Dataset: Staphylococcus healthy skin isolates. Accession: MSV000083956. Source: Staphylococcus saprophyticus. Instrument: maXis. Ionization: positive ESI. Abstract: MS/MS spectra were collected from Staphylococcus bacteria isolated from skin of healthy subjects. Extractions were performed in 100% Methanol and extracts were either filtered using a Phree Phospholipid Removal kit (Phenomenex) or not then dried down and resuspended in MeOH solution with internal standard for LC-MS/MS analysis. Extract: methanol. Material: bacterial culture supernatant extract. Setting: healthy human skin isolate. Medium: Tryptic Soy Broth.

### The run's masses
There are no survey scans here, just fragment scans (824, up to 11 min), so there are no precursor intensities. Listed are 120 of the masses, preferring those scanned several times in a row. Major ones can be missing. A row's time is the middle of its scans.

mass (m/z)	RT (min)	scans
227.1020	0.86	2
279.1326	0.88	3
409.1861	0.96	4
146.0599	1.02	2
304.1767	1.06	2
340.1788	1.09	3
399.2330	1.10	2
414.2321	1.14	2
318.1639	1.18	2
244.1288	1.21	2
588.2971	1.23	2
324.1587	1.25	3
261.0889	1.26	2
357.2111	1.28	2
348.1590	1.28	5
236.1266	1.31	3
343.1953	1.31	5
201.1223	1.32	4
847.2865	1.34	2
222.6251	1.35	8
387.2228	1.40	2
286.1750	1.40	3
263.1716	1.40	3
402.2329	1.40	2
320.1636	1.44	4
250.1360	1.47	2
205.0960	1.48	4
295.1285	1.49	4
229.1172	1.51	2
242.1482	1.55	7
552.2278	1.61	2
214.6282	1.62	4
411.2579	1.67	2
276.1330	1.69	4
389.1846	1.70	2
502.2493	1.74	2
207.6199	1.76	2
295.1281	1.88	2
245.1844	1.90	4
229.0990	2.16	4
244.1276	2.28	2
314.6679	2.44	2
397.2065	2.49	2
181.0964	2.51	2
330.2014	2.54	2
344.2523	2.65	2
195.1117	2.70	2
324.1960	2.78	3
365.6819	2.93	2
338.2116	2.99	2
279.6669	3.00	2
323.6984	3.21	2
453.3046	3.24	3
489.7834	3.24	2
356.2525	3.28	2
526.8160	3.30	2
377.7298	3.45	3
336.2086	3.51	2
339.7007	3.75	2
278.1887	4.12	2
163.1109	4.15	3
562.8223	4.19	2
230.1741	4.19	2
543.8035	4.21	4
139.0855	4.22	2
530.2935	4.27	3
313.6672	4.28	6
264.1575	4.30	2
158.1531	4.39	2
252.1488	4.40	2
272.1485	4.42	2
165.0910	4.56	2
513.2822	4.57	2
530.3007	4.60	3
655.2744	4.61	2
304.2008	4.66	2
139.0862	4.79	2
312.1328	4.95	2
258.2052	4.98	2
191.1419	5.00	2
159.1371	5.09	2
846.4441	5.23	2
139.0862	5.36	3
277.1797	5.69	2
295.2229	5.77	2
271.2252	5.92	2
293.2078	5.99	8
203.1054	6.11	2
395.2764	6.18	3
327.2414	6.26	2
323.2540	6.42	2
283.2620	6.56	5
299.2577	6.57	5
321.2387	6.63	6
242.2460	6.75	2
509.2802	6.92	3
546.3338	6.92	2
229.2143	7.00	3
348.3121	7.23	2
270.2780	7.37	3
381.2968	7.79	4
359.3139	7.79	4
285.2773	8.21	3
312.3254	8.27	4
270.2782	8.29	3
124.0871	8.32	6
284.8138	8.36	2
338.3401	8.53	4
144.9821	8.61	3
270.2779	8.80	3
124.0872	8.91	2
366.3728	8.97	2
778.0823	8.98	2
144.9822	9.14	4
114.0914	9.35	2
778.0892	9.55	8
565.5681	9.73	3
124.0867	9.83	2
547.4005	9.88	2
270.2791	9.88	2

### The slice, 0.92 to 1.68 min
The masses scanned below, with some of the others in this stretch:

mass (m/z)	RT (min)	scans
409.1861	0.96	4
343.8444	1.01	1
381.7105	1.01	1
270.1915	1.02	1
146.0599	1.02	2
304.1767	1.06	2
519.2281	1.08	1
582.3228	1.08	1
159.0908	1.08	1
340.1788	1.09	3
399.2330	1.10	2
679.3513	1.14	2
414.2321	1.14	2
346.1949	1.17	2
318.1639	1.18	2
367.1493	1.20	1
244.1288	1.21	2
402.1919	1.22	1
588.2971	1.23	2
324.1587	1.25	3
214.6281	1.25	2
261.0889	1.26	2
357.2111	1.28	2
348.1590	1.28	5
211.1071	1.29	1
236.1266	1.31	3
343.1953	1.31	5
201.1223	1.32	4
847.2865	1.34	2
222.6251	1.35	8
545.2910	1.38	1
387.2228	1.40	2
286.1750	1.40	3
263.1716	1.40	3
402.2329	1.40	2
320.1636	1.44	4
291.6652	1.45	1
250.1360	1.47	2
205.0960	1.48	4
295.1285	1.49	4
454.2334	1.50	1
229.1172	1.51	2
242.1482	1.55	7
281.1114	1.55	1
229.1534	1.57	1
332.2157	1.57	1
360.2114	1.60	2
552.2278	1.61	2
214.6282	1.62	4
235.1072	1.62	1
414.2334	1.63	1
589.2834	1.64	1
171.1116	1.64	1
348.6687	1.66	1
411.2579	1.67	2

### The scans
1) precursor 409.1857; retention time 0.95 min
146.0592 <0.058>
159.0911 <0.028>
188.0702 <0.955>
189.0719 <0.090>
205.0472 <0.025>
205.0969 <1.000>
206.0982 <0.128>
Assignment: Composition C22H25N4O4+; not identified further. Likely class: Indoles and derivatives.
Assigned peaks: m/z 205.0969 C11H13N2O2+; m/z 188.0702 C11H10NO2+; m/z 146.0592 C9H8NO+

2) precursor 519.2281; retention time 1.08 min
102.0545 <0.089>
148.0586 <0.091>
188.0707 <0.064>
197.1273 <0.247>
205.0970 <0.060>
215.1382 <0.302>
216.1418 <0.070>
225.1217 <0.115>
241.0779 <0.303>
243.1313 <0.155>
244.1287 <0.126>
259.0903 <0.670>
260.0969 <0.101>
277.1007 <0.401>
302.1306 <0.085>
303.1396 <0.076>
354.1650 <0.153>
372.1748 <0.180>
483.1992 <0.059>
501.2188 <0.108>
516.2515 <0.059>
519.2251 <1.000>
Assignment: Ion C21H35N4O11+, likely [M+H]+ of C21H34N4O11; structure open. Likely class: Polypeptides.
Assigned peaks: m/z 519.2251 C21H35N4O11+ (precursor); m/z 501.2188 C21H33N4O10+ loss of H2O; m/z 372.1748 C16H26N3O7+; m/z 354.1650 C16H24N3O6+; m/z 303.1396 C9H23N2O9+; m/z 260.0969 C7H18NO9+; m/z 244.1287 C10H18N3O4+; m/z 225.1217 C11H17N2O3+; m/z 215.1382 C10H19N2O3+; m/z 205.0970 C11H13N2O2+; m/z 197.1273 C10H17N2O2+; m/z 188.0707 C11H10NO2+; m/z 102.0545 C4H8NO2+

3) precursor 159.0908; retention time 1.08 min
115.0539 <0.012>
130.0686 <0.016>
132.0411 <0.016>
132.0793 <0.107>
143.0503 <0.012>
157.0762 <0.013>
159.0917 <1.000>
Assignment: Composition C10H11N2+; not identified further.
Assigned peaks: m/z 159.0917 C10H11N2+ (precursor); m/z 132.0793 C9H10N+ loss of HCN; m/z 115.0539 C9H7+ loss of CH4N2

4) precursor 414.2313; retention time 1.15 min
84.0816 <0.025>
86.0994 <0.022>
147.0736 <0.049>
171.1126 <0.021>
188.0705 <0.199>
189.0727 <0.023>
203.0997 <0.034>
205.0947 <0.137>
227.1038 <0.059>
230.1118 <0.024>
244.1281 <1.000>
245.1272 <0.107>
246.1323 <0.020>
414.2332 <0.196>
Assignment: Ion C18H32N5O6+, likely [M+H]+ of C18H31N5O6; structure open. Likely class: Polypeptides.
Ranked candidates for C18H31N5O6 [M+H]+: CC(N)C(=O)NC(C(=O)N1CCCC1C(=O)NC(CCC(N)=O)C(=O)O)C(C)C (in silico), p=0.06; CCC(C)C(NC(=O)CN)C(=O)N1CCCC1C(=O)NC(CCC(N)=O)C(=O)O (in silico), p=0.06; CC(C)CC(NC(=O)CN)C(=O)N1CCCC1C(=O)NC(CCC(N)=O)C(=O)O (in silico), p=0.04; none of these, p=0.84
Assigned peaks: m/z 414.2332 C18H32N5O6+ (precursor); m/z 244.1281 C10H18N3O4+; m/z 188.0705 C11H10NO2+

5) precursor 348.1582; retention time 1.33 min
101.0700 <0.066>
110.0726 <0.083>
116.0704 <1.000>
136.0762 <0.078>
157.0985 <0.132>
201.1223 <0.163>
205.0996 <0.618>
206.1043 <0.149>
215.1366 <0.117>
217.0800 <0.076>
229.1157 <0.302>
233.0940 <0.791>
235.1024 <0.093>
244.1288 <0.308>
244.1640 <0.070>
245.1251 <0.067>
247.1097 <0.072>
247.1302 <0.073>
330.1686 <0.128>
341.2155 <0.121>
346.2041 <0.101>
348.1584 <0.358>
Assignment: Ion C14H26N3O5S+, likely [M+H]+ of C14H25N3O5S; structure open. Likely class: Carboxylic acids and derivatives.
Ranked candidates for C14H25N3O5S [M+H]+: Thr-Met-Pro, CSCCC(NC(=O)C(N)C(C)O)C(=O)N1CCCC1C(=O)O, p=0.43; none of these, p=0.57
Assigned peaks: m/z 348.1584 C14H26N3O5S+ (precursor); m/z 247.1302 C10H19N2O5+; m/z 244.1640 C11H22N3O3+; m/z 244.1288 C10H18N3O4+; m/z 229.1157 C10H17N2O4+; m/z 215.1366 C10H19N2O3+; m/z 205.0996 C8H17N2O2S+; m/z 201.1223 C9H17N2O3+; m/z 157.0985 C7H13N2O2+; m/z 136.0762 C8H10NO+; m/z 116.0704 C5H10NO2+; m/z 101.0700 C4H9N2O+

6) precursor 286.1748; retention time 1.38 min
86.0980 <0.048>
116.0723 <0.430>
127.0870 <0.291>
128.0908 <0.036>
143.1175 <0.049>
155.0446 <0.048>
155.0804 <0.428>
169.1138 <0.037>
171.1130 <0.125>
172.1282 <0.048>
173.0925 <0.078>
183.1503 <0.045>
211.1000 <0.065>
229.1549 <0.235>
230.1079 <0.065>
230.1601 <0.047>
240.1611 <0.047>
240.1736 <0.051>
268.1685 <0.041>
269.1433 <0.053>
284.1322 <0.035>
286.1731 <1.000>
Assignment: Ion C13H24N3O4+, likely [M+H]+ of C13H23N3O4; structure open. Likely class: Polypeptides.
Ranked candidates for C13H23N3O4 [M+H]+: Gly-Pro-Ile, CCC(C)C(NC(=O)C1CCCN1C(=O)CN)C(=O)O, p=0.20; Gly-Pro-Leu, CC(C)CC(NC(=O)C1CCCN1C(=O)CN)C(=O)O, p=0.17; none of these, p=0.63
Assigned peaks: m/z 286.1731 C13H24N3O4+ (precursor); m/z 229.1549 C11H21N2O3+ loss of C2H3NO; m/z 183.1503 C10H19N2O+; m/z 173.0925 C7H13N2O3+; m/z 171.1130 C8H15N2O2+; m/z 155.0804 C7H11N2O2+; m/z 155.0446 C6H7N2O3+; m/z 143.1175 C7H15N2O+; m/z 127.0870 C6H11N2O+; m/z 116.0723 C5H10NO2+; m/z 86.0980 C5H12N+

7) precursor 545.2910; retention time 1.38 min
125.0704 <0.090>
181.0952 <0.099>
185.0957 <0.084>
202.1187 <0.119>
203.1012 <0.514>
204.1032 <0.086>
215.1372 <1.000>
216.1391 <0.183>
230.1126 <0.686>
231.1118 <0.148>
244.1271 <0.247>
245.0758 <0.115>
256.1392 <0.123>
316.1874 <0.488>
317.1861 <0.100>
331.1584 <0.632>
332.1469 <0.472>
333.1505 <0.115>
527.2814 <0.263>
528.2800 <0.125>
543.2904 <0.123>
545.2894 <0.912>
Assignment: Ion C23H41N6O9+, likely [M+H]+ of C23H40N6O9; structure open.
Ranked candidates for C23H40N6O9 [M+H]+: CC(C)C(NC(=O)C1CCCN1C(=O)C(NC(=O)C(CCC(N)=O)NC(=O)C(N)C(C)O)C(C)O)C(=O)O (in silico), p=0.11; CCC(C)C(N)C(=O)NC(C(=O)NC(C(=O)NC(CC(N)=O)C(=O)N1CCCC1C(=O)O)C(C)O)C(C)O, p=0.09; none of these, p=0.80
Assigned peaks: m/z 545.2894 C23H41N6O9+ (precursor); m/z 527.2814 C23H39N6O8+ loss of H2O; m/z 332.1469 C13H22N3O7+; m/z 317.1861 C18H25N2O3+; m/z 231.1118 C13H15N2O2+; m/z 230.1126 C9H16N3O4+; m/z 203.1012 C8H15N2O4+; m/z 202.1187 C8H16N3O3+; m/z 185.0957 C13H13O+; m/z 125.0704 C6H9N2O+

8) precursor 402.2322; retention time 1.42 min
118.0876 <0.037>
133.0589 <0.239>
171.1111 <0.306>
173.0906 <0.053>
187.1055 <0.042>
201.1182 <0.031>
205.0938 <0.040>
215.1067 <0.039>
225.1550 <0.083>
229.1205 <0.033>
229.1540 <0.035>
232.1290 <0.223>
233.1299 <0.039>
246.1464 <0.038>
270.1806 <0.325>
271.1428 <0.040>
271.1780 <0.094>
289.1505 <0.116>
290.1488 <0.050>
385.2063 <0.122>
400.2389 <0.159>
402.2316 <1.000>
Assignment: Ion C17H32N5O6+, likely [M+H]+ of C17H31N5O6; structure open. Likely class: Polypeptides.
Assigned peaks: m/z 402.2316 C17H32N5O6+ (precursor); m/z 385.2063 C17H29N4O6+ loss of NH3; m/z 289.1505 C11H21N4O5+; m/z 271.1780 C12H23N4O3+; m/z 270.1806 C13H24N3O3+; m/z 232.1290 C9H18N3O4+; m/z 229.1540 C11H21N2O3+; m/z 225.1550 C7H21N4O4+; m/z 215.1067 C14H15O2+; m/z 205.0938 C6H13N4O4+; m/z 118.0876 C5H12NO2+

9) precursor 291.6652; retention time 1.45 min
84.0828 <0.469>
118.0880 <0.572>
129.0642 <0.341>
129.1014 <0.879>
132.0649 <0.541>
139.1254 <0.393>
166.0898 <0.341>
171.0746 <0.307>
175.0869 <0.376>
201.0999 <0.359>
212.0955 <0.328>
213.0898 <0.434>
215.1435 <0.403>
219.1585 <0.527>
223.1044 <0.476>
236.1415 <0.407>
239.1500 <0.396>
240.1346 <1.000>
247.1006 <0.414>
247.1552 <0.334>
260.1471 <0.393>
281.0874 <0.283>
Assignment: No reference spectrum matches. No formula scored well.

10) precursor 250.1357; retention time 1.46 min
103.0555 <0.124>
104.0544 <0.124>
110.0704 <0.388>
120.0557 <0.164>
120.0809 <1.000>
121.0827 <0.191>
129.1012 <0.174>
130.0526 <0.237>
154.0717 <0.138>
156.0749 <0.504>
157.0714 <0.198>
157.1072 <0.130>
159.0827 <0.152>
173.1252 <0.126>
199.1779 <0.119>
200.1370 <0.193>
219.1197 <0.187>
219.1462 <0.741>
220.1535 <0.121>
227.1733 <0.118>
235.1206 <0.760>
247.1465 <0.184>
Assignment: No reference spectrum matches. No formula scored well.

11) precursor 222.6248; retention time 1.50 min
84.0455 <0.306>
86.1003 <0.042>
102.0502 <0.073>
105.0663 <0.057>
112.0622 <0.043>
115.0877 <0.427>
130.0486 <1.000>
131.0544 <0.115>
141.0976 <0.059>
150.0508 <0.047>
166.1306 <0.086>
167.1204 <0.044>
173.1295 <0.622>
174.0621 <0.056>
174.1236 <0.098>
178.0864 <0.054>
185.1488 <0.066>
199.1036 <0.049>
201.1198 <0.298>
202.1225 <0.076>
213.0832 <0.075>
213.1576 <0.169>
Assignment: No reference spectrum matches. No formula scored well.

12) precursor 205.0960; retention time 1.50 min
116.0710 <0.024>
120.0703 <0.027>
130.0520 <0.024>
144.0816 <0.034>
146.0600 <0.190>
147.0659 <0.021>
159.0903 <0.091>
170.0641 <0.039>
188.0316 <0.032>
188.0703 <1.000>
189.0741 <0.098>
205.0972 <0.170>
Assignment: [M+H]+ of Tryptophan (C11H12N2O2); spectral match. NC(Cc1c[nH]c2ccccc12)C(=O)O Could also be O=C(O)CNCc1c[nH]c2ccccc12. (Organoheterocyclic compounds / Indoles and derivatives).
Assigned peaks: m/z 205.0972 C11H13N2O2+ (precursor); m/z 188.0703 C11H10NO2+ loss of NH3; m/z 159.0903 C10H11N2+ loss of CH2O2; m/z 146.0600 C9H8NO+ loss of C2H5NO; m/z 144.0816 C10H10N+ loss of CH3NO2

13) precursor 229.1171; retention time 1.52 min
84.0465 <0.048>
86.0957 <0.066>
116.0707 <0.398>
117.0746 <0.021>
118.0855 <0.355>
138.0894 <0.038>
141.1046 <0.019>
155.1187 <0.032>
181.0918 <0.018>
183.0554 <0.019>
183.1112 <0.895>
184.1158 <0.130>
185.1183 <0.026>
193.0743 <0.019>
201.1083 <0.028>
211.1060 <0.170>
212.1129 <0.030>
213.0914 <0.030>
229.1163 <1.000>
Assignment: C10H16N2O4, [M+H]+: Pyroglutamylvaline or an isomer (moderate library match). C(NC(=O)C1CCC(=O)N1)(C(=O)O)C(C)C. Class: Organic acids and derivatives / Carboxylic acids and derivatives.
Assigned peaks: m/z 229.1163 C10H17N2O4+ (precursor); m/z 211.1060 C10H15N2O3+ loss of H2O; m/z 183.1112 C9H15N2O2+ loss of CH2O2; m/z 155.1187 C8H15N2O+ loss of C2H2O3; m/z 138.0894 C8H12NO+ loss of C2H5NO3; m/z 118.0855 C5H12NO2+; m/z 116.0707 C5H10NO2+; m/z 86.0957 C5H12N+

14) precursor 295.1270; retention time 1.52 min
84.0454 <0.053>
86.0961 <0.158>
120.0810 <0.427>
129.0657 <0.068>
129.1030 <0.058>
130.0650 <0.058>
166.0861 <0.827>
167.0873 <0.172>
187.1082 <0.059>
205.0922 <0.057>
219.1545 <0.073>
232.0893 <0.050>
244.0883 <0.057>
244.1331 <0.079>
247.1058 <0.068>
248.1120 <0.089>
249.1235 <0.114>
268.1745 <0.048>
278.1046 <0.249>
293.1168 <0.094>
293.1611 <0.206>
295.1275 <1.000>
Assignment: [M+H]+ of C14H18N2O5; best candidate, uncertain: Glutamylphenylalanine, NC(CCC(=O)NC(Cc1ccccc1)C(=O)O)C(=O)O. Likely class: Carboxylic acids and derivatives.
Ranked candidates for C14H18N2O5 [M+H]+: Glutamylphenylalanine, NC(CCC(=O)NC(Cc1ccccc1)C(=O)O)C(=O)O, p=0.58; none of these, p=0.42
Assigned peaks: m/z 295.1275 C14H19N2O5+ (precursor); m/z 278.1046 C14H16NO5+ loss of NH3; m/z 249.1235 C13H17N2O3+ loss of CH2O2; m/z 247.1058 C13H15N2O3+ loss of CH4O2; m/z 187.1082 C8H15N2O3+; m/z 166.0861 C9H12NO2+; m/z 130.0650 C9H8N+; m/z 129.1030 C6H13N2O+; m/z 129.0657 C5H9N2O2+; m/z 120.0810 C8H10N+; m/z 86.0961 C5H12N+; m/z 84.0454 C4H6NO+

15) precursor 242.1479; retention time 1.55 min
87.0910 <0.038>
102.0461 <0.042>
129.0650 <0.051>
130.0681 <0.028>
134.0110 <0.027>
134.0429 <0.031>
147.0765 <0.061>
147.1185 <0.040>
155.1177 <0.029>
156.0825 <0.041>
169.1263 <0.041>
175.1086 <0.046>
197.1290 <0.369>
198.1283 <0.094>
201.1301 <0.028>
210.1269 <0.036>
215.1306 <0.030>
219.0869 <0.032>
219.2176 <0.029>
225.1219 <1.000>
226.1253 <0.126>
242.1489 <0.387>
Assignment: [M+H]+ of C11H19N3O3; a weak lead is CC(C)CC1NC(=O)C(CCC(N)=O)NC1=O or something close to it. Likely class: Carboxylic acids and derivatives.
Assigned peaks: m/z 242.1489 C11H20N3O3+ (precursor); m/z 225.1219 C11H17N2O3+ loss of NH3; m/z 197.1290 C10H17N2O2+ loss of CH3NO; m/z 175.1086 C7H15N2O3+ loss of C4H5N; m/z 147.0765 C5H11N2O3+ loss of C6H9N; m/z 129.0650 C5H9N2O2+

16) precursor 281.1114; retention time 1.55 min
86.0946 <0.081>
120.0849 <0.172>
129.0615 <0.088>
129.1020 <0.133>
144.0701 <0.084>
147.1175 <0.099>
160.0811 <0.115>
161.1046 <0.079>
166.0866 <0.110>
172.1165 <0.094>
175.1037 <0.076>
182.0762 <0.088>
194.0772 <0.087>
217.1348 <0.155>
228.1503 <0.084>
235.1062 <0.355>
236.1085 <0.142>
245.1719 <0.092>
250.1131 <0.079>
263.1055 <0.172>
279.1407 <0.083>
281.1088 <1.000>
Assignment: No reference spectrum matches. No formula scored well. Mass differences fit CH2O2 to 235.1062. By mass alone: 86.0946 C5H12N+. Commonly read as 86.0946 (leucine or isoleucine immonium), though other structures fit.

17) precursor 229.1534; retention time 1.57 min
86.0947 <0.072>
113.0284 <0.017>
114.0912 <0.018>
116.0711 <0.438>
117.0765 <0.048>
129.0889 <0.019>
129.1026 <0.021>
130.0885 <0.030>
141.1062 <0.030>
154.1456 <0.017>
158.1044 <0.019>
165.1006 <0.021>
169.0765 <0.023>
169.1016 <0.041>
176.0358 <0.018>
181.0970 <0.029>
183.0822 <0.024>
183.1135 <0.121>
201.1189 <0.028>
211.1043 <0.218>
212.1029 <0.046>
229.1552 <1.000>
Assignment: Best ion formula, uncertain: C11H21N2O3+. Likely class: Carboxylic acids and derivatives. May be an in-source fragment.
Assigned peaks: m/z 229.1552 C11H21N2O3+ (precursor); m/z 183.1135 C9H15N2O2+ loss of C2H6O; m/z 181.0970 C9H13N2O2+; m/z 165.1006 C9H13N2O+; m/z 129.1026 C6H13N2O+; m/z 116.0711 C5H10NO2+; m/z 114.0912 C6H12NO+; m/z 86.0947 C5H12N+

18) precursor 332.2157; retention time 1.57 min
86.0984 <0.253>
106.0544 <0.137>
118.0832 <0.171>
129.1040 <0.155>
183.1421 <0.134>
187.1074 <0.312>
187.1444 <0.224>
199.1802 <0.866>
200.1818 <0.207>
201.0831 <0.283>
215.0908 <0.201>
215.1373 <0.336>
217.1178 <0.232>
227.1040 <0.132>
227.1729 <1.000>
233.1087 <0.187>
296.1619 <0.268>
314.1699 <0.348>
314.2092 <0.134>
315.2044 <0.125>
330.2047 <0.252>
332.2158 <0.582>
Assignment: Best ion formula, uncertain: C15H30N3O5+. This ion alone may not settle the call.
Assigned peaks: m/z 332.2158 C15H30N3O5+ (precursor); m/z 314.2092 C15H28N3O4+ loss of H2O; m/z 227.1729 C12H23N2O2+; m/z 217.1178 C9H17N2O4+; m/z 215.1373 C10H19N2O3+; m/z 215.0908 C10H15O5+; m/z 199.1802 C11H23N2O+; m/z 187.1444 C9H19N2O2+; m/z 187.1074 C8H15N2O3+

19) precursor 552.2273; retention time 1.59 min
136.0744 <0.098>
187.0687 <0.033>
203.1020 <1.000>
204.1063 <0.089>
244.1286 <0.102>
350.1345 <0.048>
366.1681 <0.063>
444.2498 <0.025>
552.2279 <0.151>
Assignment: [M+H]+ of C24H33N5O10; a weak lead is CC(NC(=O)C(N)CC(=O)O)C(=O)NC(Cc1ccc(O)cc1)C(=O)N1CCCC1C(=O)NC(CO)C(=O)O or something close to it. Likely class: Polypeptides.
Assigned peaks: m/z 552.2279 C24H34N5O10+ (precursor); m/z 244.1286 C10H18N3O4+; m/z 203.1020 C8H15N2O4+; m/z 136.0744 C8H10NO+

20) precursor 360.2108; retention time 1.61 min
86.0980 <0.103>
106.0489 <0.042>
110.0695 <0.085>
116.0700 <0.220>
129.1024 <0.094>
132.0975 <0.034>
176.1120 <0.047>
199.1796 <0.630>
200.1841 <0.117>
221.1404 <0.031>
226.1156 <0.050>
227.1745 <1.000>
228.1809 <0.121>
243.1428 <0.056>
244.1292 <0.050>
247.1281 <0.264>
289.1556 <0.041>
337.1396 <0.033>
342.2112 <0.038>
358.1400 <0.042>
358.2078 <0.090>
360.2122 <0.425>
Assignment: Ion C16H30N3O6+, likely [M+H]+ of C16H29N3O6; structure open.
Ranked candidates for C16H29N3O6 [M+H]+: Leu-Leu-Asp, CC(C)CC(N)C(=O)NC(CC(C)C)C(=O)NC(CC(=O)O)C(=O)O, p=0.11; Ile-Ile-Asp, CCC(C)C(N)C(=O)NC(C(=O)NC(CC(=O)O)C(=O)O)C(C)CC, p=0.10; Leu-Ile-Asp, CCC(C)C(NC(=O)C(N)CC(C)C)C(=O)NC(CC(=O)O)C(=O)O, p=0.10; Ile-Leu-Asp, CCC(C)C(N)C(=O)NC(CC(C)C)C(=O)NC(CC(=O)O)C(=O)O, p=0.10; none of these, p=0.59
Assigned peaks: m/z 360.2122 C16H30N3O6+ (precursor); m/z 289.1556 C16H21N2O3+; m/z 247.1281 C10H19N2O5+; m/z 244.1292 C10H18N3O4+; m/z 227.1745 C12H23N2O2+; m/z 199.1796 C11H23N2O+; m/z 129.1024 C6H13N2O+; m/z 116.0700 C5H10NO2+; m/z 110.0695 C5H8N3+; m/z 106.0489 C3H8NO3+; m/z 86.0980 C5H12N+

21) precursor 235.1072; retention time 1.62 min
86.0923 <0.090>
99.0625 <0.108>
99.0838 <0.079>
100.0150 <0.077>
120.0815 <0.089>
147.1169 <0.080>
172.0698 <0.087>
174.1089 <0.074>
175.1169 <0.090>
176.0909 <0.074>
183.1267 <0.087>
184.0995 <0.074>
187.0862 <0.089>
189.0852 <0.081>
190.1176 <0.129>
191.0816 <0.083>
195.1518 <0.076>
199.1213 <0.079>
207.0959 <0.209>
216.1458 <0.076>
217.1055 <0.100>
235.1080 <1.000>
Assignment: Best ion formula, uncertain: C12H15N2O3+. This scan alone may not settle the call.

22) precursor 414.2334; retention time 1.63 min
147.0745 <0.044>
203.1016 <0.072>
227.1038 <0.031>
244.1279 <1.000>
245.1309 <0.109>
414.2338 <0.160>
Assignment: Ion C18H32N5O6+, likely [M+H]+ of C18H31N5O6; structure open. Likely class: Polypeptides.
Ranked candidates for C18H31N5O6 [M+H]+: CC(N)C(=O)NC(C(=O)N1CCCC1C(=O)NC(CCC(N)=O)C(=O)O)C(C)C (in silico), p=0.06; CCC(C)C(NC(=O)CN)C(=O)N1CCCC1C(=O)NC(CCC(N)=O)C(=O)O (in silico), p=0.06; CC(C)CC(NC(=O)CN)C(=O)N1CCCC1C(=O)NC(CCC(N)=O)C(=O)O (in silico), p=0.04; none of these, p=0.84
Assigned peaks: m/z 414.2338 C18H32N5O6+ (precursor); m/z 244.1279 C10H18N3O4+; m/z 203.1016 C8H15N2O4+

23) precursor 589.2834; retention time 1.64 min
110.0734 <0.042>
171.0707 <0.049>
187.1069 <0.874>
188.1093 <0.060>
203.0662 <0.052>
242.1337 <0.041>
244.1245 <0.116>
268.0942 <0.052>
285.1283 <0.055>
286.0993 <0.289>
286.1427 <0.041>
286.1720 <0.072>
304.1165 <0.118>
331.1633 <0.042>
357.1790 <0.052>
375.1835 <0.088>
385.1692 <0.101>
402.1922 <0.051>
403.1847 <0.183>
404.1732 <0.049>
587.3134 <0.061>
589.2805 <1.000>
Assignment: Best ion formula, uncertain: C24H41N6O11+.
Assigned peaks: m/z 589.2805 C24H41N6O11+ (precursor); m/z 286.1720 C8H24N5O6+; m/z 244.1245 C5H18N5O6+; m/z 242.1337 C7H20N3O6+; m/z 187.1069 C8H15N2O3+

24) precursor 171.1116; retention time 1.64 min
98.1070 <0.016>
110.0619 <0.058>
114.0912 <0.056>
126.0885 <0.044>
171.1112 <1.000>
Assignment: Best ion formula, uncertain: C8H15N2O2+.

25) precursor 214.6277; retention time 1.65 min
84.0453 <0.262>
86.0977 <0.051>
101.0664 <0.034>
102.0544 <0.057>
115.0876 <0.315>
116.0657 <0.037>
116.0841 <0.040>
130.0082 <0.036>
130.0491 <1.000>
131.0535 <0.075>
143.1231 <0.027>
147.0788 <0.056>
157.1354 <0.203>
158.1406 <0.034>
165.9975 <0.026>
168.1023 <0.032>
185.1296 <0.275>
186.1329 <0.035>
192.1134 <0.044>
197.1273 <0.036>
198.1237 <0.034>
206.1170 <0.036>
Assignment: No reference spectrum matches. No formula scored well.

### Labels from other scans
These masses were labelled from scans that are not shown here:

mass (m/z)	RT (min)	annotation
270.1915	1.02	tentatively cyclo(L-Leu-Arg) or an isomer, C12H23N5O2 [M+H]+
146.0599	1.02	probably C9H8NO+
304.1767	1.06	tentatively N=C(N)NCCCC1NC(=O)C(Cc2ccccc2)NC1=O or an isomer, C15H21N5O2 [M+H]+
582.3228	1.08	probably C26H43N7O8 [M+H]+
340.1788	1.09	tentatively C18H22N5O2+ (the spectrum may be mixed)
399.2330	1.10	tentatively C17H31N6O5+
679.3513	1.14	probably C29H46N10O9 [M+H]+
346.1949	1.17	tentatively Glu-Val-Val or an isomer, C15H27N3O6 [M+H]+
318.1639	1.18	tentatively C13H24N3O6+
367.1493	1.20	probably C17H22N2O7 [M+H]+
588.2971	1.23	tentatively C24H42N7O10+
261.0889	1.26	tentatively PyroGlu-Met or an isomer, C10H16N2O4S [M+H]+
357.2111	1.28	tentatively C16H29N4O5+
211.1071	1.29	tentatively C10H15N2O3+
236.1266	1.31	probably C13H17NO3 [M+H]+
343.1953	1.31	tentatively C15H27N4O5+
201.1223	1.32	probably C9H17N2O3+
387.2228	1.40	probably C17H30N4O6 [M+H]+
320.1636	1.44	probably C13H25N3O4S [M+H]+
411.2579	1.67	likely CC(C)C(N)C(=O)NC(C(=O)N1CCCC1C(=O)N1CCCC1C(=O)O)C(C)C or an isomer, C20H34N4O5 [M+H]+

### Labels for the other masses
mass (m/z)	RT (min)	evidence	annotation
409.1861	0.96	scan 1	C22H25N4O4+
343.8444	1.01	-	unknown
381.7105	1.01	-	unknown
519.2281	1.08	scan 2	probably C21H34N4O11 [M+H]+
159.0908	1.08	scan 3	C10H11N2+
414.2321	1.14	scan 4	probably C18H31N5O6 [M+H]+
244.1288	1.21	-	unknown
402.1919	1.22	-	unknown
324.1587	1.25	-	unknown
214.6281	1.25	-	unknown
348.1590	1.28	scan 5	probably C14H25N3O5S [M+H]+
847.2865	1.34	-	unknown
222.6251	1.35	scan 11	unknown
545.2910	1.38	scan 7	probably C23H40N6O9 [M+H]+
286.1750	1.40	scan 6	probably C13H23N3O4 [M+H]+
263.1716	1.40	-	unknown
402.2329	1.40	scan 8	probably C17H31N5O6 [M+H]+
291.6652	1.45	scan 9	unknown
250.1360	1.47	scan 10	unknown
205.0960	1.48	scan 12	putatively Tryptophan or an isomer, C11H12N2O2 [M+H]+
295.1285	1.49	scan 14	tentatively Glutamylphenylalanine, C14H18N2O5 [M+H]+
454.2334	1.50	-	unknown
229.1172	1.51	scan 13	tentatively Pyroglutamylvaline or an isomer, C10H16N2O4 [M+H]+
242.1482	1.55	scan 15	tentatively CC(C)CC1NC(=O)C(CCC(N)=O)NC1=O or an isomer, C11H19N3O3 [M+H]+
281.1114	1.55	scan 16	unknown
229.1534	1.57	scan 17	tentatively C11H21N2O3+
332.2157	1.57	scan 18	tentatively C15H30N3O5+
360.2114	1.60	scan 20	probably C16H29N3O6 [M+H]+
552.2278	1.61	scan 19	tentatively CC(NC(=O)C(N)CC(=O)O)C(=O)NC(Cc1ccc(O)cc1)C(=O)N1CCCC1C(=O)NC(CO)C(=O)O or an isomer, C24H33N5O10 [M+H]+
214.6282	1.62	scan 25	unknown
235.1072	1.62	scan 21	tentatively C12H15N2O3+
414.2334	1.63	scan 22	probably C18H31N5O6 [M+H]+
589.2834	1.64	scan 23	tentatively C24H41N6O11+
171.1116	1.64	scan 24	tentatively C8H15N2O2+
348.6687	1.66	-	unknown